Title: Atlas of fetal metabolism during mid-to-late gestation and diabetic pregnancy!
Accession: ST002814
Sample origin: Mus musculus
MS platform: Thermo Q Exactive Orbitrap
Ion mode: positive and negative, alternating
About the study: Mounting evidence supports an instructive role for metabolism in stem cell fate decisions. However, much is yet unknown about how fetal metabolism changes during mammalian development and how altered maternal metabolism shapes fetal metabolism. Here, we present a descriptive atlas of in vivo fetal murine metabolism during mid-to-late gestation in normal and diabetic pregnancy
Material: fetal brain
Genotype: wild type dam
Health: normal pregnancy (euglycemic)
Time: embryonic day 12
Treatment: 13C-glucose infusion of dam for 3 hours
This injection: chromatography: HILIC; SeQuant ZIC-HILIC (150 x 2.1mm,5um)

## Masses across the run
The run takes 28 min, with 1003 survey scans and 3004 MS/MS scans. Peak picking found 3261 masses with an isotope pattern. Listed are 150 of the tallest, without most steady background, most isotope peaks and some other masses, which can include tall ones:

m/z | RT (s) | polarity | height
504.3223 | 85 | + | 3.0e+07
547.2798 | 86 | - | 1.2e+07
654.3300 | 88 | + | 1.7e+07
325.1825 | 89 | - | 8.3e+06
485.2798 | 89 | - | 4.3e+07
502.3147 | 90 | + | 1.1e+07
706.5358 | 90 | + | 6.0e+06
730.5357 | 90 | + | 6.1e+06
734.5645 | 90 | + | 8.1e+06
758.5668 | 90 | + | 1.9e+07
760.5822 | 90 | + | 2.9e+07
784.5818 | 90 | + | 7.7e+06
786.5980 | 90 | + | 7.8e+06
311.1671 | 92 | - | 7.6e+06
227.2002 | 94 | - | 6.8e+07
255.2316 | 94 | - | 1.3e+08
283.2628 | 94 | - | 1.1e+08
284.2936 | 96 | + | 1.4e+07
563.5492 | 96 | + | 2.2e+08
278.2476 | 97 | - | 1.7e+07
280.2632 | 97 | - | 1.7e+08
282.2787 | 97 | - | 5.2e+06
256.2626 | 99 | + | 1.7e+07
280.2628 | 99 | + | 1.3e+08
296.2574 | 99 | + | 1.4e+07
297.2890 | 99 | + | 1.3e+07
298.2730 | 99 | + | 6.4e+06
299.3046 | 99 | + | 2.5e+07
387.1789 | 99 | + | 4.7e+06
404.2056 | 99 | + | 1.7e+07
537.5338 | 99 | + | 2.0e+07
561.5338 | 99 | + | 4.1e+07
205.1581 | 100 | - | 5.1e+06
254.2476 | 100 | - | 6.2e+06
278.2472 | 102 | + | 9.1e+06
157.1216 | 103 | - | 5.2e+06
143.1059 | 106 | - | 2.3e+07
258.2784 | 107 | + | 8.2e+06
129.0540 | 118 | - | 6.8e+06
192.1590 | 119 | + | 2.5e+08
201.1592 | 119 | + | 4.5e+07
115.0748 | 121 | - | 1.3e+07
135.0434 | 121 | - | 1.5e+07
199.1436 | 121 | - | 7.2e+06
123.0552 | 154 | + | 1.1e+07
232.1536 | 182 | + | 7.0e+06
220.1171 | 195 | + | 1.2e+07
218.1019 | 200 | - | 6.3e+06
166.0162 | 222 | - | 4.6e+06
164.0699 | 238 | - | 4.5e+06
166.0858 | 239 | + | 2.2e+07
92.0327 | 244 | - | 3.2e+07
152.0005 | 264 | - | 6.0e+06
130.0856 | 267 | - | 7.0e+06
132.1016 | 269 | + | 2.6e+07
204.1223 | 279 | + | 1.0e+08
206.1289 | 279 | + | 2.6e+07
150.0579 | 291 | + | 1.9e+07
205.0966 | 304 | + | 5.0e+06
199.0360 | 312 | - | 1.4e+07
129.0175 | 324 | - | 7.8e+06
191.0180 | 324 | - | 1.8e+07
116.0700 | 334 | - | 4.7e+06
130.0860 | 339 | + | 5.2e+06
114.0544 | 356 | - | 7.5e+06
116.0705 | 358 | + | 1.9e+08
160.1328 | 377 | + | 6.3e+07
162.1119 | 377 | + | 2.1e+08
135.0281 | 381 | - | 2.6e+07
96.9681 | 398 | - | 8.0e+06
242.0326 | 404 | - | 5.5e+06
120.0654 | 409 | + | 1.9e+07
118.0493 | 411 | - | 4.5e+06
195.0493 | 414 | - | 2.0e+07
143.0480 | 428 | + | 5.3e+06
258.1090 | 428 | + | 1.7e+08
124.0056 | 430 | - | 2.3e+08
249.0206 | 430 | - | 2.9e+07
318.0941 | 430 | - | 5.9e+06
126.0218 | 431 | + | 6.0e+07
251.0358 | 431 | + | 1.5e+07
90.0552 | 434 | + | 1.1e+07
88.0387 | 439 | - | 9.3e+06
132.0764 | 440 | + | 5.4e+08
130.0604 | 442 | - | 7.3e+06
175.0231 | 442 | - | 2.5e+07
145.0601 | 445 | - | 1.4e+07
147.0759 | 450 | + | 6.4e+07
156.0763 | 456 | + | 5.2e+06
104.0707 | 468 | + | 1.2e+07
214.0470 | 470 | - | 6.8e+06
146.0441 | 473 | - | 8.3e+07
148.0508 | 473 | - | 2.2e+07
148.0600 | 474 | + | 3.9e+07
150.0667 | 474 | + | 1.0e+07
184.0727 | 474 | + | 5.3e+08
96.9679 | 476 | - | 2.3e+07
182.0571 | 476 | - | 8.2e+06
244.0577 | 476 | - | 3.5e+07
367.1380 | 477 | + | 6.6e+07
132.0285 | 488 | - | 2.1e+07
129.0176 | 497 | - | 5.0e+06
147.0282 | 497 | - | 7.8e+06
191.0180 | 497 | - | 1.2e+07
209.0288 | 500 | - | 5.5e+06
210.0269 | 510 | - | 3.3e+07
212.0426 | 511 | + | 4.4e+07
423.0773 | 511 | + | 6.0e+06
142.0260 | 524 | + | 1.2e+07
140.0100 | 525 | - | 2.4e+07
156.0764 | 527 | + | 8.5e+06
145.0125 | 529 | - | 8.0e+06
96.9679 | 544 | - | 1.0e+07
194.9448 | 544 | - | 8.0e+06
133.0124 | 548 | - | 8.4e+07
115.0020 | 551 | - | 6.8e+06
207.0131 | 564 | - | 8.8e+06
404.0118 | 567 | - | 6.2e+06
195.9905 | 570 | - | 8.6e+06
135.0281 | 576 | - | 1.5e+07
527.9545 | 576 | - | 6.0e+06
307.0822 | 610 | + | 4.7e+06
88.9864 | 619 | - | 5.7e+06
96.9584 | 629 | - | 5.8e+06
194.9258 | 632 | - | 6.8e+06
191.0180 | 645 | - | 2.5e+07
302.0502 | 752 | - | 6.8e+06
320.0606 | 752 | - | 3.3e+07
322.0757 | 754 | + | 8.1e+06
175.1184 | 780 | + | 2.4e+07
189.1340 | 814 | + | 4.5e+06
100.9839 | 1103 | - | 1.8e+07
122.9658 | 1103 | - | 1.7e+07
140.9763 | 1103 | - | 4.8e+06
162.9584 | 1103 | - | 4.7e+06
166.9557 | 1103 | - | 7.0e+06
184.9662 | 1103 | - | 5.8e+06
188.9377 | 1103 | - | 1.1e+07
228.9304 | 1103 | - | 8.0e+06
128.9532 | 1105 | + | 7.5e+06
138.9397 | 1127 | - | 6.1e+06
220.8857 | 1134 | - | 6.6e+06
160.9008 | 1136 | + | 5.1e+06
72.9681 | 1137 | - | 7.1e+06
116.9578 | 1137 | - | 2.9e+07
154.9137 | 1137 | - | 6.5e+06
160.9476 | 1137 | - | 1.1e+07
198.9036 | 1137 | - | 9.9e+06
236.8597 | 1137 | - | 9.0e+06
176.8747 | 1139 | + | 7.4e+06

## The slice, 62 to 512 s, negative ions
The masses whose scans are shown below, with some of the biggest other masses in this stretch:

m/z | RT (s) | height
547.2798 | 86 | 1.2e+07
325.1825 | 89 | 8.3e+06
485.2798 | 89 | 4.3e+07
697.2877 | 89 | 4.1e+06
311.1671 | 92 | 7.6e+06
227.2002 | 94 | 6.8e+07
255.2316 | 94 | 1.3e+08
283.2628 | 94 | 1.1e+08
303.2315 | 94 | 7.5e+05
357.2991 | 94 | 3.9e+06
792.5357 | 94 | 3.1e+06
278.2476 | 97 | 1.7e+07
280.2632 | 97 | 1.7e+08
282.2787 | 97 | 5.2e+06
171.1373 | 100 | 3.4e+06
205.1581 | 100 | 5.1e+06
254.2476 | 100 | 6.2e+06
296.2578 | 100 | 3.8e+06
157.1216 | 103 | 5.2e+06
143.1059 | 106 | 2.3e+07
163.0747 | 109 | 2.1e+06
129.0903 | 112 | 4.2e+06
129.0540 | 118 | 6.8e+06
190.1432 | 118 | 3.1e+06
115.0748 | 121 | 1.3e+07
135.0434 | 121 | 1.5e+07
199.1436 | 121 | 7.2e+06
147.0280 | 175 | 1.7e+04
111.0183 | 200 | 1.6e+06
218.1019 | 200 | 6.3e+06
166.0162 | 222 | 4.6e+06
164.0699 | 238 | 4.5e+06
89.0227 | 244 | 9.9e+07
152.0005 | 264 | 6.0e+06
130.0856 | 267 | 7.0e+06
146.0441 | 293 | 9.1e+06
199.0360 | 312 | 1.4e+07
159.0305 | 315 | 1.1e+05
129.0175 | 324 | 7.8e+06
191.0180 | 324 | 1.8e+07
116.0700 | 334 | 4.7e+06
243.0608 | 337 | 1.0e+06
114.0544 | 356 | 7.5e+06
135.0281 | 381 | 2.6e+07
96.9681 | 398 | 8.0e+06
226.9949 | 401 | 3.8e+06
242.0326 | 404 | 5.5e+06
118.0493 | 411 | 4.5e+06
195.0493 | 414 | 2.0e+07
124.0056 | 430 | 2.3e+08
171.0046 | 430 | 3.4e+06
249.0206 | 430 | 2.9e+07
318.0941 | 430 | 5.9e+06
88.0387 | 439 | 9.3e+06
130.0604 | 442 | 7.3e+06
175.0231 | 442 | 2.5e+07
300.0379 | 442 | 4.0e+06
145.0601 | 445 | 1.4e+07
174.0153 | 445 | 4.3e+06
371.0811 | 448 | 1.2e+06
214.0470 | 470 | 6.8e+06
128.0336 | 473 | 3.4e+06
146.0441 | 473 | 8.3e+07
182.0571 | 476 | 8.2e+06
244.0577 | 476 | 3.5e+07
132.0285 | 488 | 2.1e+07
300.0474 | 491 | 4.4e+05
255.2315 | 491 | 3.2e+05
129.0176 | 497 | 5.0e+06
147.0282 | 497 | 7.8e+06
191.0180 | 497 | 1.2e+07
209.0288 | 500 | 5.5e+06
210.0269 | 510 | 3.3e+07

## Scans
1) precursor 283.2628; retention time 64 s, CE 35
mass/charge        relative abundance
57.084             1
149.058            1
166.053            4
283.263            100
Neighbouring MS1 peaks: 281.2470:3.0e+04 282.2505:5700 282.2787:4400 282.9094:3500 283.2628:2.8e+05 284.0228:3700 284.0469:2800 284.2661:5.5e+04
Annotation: Tentative composition C18H35O2-.

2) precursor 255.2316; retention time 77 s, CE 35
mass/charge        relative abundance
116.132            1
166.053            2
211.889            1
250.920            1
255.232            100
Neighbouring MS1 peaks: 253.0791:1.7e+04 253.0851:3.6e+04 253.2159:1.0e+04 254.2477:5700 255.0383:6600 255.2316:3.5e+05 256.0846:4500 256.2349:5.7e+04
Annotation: Tentative composition C16H31O2-.

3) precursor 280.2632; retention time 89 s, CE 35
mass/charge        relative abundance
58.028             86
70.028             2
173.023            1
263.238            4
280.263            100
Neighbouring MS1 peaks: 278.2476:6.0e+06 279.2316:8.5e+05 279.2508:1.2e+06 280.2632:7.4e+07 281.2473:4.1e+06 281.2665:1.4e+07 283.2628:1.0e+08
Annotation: Composition C18H34NO-; not identified further.

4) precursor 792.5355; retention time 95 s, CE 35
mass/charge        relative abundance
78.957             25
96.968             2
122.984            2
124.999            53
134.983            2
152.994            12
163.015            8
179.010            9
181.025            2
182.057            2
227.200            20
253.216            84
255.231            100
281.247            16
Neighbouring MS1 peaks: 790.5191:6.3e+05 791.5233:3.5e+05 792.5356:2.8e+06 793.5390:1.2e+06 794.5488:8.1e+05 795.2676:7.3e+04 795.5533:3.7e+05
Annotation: [M-H]- of C41H80NO11P; a weak lead is CCCCCCCCCCCCCCCC(=O)OCC(COP(=O)(O)OCCNC(=O)OCCOC)OC(=O)CCCCCCCCCCCCCCC or something close to it.
Assigned peaks:
  281.247 C18H33O2-
  255.231 C16H31O2-
  253.216 C16H29O2-
  227.200 C14H27O2-

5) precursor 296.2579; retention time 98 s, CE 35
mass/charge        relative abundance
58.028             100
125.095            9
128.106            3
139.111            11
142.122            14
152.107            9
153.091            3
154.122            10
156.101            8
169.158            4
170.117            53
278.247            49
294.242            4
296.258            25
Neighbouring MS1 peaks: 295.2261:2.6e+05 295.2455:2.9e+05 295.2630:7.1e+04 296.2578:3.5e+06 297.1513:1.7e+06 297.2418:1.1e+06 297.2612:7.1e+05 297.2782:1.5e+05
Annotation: Composition C18H34NO2-; not identified further. Much of the strong signal is not assigned to this ion.

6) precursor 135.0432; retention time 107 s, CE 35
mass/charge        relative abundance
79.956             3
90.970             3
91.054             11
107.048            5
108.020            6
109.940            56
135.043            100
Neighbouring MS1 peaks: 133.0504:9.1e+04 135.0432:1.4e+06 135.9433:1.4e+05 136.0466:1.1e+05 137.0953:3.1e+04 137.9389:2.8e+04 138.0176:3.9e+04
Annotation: Losses from the precursor: CO2 to 91.054. By mass alone: 108.020 C4H2N3O-.

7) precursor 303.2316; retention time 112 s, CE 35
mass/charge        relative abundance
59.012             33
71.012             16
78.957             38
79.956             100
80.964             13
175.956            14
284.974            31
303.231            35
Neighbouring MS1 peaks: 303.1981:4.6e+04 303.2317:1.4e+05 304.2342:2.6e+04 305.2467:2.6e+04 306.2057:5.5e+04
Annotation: Tentative composition C20H31O2-. Much of the strong signal is not assigned to this ion.

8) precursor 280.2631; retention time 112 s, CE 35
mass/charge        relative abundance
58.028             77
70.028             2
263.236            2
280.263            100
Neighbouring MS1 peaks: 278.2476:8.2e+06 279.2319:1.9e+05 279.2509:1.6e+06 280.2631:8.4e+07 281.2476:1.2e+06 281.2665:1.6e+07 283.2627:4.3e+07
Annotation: Composition C18H34NO-; not identified further.

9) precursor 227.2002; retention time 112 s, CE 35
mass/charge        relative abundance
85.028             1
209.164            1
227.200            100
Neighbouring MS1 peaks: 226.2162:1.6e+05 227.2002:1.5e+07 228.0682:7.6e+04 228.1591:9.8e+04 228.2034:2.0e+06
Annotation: Tentative composition C14H27O2-. This scan alone may not settle the call.

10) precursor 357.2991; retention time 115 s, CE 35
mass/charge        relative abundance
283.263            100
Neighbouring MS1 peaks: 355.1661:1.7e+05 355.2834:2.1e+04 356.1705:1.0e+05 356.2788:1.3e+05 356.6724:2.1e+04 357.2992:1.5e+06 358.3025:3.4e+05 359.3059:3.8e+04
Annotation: Composition C21H41O4-; not identified further. This scan alone may not settle the call.
Assigned peaks:
  283.263 C18H35O2-

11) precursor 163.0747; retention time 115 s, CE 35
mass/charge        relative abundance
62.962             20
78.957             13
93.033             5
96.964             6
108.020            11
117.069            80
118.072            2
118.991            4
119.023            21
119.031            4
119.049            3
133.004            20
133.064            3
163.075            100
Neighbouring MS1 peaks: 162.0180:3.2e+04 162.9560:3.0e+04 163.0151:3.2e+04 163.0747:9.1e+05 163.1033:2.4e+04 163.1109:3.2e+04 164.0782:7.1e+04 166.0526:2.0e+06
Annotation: Losses from the precursor: CH2O2 to 117.069. By mass alone: 108.020 C4H2N3O-.

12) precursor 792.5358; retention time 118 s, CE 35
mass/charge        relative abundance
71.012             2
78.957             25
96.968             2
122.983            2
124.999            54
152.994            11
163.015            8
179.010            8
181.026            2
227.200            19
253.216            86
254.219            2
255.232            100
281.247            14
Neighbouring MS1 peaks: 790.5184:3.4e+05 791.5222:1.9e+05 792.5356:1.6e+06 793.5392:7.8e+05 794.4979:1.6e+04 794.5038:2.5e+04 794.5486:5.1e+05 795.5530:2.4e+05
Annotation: [M-H]- of C41H80NO11P; a weak lead is CCCCCCCCCCCCCCCC(=O)OCC(COP(=O)(O)OCCNC(=O)OCCOC)OC(=O)CCCCCCCCCCCCCCC or something close to it.
Assigned peaks:
  281.247 C18H33O2-
  255.232 C16H31O2-
  253.216 C16H29O2-
  227.200 C14H27O2-

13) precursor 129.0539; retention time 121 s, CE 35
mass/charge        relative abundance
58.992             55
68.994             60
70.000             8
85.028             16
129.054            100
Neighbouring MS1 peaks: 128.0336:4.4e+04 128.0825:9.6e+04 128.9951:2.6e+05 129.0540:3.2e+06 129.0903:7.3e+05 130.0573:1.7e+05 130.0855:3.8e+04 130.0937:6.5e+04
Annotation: Likely formula C6H10O3 ([M-H]-, ion C6H9O3-).

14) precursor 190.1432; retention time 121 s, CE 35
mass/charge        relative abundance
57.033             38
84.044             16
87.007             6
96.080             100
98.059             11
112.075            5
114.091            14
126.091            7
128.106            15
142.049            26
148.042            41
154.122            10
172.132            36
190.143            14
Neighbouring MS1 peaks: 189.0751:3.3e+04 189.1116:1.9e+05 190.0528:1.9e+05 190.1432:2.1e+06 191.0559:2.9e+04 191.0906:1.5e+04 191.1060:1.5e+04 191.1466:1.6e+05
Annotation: Composition C9H20NO3-; not identified further. This scan alone may not settle the call. Much of the strong signal is not assigned to this ion.

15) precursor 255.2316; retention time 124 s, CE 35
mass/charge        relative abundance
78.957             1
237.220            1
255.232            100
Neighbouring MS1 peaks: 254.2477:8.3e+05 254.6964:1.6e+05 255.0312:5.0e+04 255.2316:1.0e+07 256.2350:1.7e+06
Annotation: Composition C16H31O2-; not identified further. This scan alone may not settle the call.

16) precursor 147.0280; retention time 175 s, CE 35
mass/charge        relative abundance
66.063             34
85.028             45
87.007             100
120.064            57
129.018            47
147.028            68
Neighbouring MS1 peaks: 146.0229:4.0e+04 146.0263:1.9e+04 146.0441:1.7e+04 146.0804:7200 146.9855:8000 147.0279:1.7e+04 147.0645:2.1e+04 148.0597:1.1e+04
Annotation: Composition C5H7O5-; not identified further. This scan alone may not settle the call. The spectrum may be mixed.

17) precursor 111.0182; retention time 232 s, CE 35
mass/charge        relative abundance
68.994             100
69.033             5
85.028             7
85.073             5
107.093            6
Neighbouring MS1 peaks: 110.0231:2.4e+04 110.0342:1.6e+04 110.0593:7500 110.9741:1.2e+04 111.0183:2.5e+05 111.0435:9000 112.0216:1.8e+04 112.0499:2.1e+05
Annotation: Reads as inorganic or metal-containing ion. This scan alone may not settle the call.

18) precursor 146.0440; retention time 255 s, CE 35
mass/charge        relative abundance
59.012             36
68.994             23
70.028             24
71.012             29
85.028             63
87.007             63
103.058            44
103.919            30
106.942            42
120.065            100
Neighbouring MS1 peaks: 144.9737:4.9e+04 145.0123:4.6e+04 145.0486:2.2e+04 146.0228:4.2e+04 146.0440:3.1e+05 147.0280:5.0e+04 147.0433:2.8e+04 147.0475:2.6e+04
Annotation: Composition C5H8NO4-; not identified further. This scan alone may not settle the call. Much of the strong signal is not assigned to this ion.

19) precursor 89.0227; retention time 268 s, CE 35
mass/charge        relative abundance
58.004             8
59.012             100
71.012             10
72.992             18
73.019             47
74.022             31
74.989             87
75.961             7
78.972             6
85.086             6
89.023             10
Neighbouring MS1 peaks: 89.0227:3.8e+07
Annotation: Losses from the precursor: H2O to 71.012, CH2O to 59.012.

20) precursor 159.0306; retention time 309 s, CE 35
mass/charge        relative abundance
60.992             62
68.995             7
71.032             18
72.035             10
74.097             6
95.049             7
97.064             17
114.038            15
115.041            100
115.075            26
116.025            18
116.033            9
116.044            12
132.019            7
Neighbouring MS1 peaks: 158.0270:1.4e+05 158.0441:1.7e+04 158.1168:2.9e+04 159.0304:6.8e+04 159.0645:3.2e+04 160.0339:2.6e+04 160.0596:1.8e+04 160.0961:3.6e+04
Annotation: Losses from the precursor: HNCO to 116.025, CO2 to 115.041. By mass alone: 115.041 C5H7O3-.

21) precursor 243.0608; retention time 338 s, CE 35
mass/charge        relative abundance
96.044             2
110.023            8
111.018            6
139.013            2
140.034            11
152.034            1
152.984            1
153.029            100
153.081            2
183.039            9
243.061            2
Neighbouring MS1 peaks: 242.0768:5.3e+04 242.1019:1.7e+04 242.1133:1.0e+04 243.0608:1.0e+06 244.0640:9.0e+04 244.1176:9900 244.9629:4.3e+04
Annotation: Pseudouridine, C9H12N2O6, [M-H]-, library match (level 2). SMILES O=c1[nH]cc(C2OC(CO)C(O)C2O)c(=O)[nH]1. (Nucleoside and nucleotide analogues)

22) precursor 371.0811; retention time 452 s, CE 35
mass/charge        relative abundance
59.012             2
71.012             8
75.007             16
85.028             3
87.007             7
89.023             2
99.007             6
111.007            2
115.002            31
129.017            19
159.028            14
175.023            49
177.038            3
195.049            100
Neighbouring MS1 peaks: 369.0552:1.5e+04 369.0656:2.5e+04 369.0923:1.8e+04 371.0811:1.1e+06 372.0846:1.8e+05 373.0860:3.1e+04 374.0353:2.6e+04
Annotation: Losses from the precursor: C6H8O6 to 195.049. Candidate ion formulas, none certain: C17H15N4O4S-, score 0.48.

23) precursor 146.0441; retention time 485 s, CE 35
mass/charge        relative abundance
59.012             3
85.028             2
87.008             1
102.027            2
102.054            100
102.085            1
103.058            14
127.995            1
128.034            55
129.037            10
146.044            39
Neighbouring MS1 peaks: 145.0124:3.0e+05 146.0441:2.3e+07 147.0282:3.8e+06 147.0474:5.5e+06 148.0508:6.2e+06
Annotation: Losses from the precursor: H2O to 128.034, CO2 to 102.054.

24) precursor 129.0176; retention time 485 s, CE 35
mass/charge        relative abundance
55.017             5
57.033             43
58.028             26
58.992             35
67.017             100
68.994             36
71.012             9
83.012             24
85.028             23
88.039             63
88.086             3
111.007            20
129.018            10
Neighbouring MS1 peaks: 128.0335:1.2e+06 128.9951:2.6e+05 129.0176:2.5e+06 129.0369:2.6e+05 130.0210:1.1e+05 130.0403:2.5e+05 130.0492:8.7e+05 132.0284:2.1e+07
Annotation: Losses from the precursor: H2O to 111.007, CO2 to 85.028, CH2O2 to 83.012.

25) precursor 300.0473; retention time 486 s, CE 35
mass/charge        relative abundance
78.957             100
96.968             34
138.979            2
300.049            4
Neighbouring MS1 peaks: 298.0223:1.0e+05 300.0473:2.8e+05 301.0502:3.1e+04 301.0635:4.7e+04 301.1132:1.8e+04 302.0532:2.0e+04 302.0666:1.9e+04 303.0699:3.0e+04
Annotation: Composition C8H15NO9P-; not identified further. This scan alone may not settle the call. Much of the strong signal is not assigned to this ion.

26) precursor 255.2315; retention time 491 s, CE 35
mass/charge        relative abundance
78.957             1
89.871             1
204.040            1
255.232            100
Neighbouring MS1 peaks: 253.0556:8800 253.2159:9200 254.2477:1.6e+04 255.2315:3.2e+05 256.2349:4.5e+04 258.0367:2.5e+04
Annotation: Tentative composition C16H31O2-.

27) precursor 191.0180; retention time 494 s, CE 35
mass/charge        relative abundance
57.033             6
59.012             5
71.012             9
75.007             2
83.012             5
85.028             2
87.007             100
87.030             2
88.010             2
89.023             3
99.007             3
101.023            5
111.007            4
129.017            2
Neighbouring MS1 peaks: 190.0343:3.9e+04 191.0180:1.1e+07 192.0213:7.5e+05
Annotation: Likely formula C6H8O7 ([M-H]-, ion C6H7O7-). Much of the strong signal is not assigned to this ion.

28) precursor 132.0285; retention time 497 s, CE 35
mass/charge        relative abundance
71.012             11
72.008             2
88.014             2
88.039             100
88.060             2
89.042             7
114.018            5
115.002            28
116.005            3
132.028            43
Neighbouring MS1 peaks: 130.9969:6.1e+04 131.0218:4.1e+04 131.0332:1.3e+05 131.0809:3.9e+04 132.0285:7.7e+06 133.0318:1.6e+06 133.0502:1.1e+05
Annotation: Losses from the precursor: NH3 to 115.002, CO2 to 88.039.

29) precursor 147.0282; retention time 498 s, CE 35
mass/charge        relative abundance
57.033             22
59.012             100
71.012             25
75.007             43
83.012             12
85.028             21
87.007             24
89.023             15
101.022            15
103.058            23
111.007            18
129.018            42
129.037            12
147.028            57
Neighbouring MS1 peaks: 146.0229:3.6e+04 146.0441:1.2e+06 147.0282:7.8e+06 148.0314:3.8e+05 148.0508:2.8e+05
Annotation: Losses from the precursor: H2O to 129.018, 2 H2O to 111.007, CH2O2 to 101.022, C2H4O2 to 87.007.

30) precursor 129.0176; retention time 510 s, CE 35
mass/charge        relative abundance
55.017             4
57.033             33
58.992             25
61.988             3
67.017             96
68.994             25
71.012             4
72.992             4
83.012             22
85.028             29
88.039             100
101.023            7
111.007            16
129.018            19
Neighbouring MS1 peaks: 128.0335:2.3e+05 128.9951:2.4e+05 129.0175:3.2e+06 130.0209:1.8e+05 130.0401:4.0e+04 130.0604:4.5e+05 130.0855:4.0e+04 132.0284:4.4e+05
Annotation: Losses from the precursor: H2O to 111.007, CO2 to 85.028, CH2O2 to 83.012.

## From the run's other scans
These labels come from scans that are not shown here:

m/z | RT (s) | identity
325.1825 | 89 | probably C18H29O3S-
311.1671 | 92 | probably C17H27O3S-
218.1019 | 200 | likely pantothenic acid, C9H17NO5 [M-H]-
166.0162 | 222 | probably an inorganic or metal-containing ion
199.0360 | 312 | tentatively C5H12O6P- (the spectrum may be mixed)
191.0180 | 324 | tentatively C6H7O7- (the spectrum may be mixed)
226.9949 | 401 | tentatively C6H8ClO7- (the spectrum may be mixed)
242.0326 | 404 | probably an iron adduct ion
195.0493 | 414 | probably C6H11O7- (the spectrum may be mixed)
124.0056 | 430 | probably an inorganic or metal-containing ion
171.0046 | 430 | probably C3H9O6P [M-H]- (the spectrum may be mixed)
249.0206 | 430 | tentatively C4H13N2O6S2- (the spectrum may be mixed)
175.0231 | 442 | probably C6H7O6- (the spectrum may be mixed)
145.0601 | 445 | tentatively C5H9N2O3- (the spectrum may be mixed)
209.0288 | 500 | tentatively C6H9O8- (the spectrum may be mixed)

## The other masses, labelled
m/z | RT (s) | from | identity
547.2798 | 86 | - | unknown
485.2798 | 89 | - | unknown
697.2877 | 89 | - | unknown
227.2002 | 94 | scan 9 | tentatively C14H27O2-
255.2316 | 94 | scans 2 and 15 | tentatively C16H31O2-
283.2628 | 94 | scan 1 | tentatively C18H35O2-
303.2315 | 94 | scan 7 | tentatively C20H31O2- (the spectrum may be mixed)
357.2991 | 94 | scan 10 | probably C21H41O4-
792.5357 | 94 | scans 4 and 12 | tentatively CCCCCCCCCCCCCCCC(=O)OCC(COP(=O)(O)OCCNC(=O)OCCOC)OC(=O)CCCCCCCCCCCCCCC or an isomer, C41H80NO11P [M-H]-
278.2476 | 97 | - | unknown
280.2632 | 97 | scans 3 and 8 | probably C18H34NO-
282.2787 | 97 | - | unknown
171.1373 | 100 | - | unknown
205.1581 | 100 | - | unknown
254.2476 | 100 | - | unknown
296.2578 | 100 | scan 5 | probably C18H34NO2- (the spectrum may be mixed)
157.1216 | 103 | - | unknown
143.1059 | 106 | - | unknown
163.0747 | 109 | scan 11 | unknown
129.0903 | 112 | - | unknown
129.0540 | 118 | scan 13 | probably C6H10O3 [M-H]-
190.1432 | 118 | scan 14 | probably C9H20NO3- (the spectrum may be mixed)
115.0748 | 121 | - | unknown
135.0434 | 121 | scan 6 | unknown
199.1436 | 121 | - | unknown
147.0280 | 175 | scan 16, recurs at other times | probably C5H7O5- (the spectrum may be mixed) (perhaps background, or a peak's tail)
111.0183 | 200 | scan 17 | probably an inorganic or metal-containing ion
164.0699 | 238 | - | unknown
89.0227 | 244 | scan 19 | unknown
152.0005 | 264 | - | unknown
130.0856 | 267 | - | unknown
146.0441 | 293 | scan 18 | probably C5H8NO4- (the spectrum may be mixed)
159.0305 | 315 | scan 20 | unknown
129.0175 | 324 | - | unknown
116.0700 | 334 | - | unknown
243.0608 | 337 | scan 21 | putatively Pseudouridine, C9H12N2O6 [M-H]-
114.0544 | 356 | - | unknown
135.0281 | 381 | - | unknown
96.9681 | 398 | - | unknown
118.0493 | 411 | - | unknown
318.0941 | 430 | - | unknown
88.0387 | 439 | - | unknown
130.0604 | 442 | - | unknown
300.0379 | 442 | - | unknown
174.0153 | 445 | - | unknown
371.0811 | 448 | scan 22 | unknown
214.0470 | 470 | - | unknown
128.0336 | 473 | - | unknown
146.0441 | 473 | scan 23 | unknown
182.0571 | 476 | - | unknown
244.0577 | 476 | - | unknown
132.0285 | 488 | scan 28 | unknown
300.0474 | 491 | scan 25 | probably C8H15NO9P- (the spectrum may be mixed)
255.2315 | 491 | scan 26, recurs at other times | tentatively C16H31O2- (perhaps background, or a peak's tail)
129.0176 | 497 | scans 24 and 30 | unknown
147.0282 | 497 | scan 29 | unknown
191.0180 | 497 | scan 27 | probably C6H8O7 [M-H]- (the spectrum may be mixed)
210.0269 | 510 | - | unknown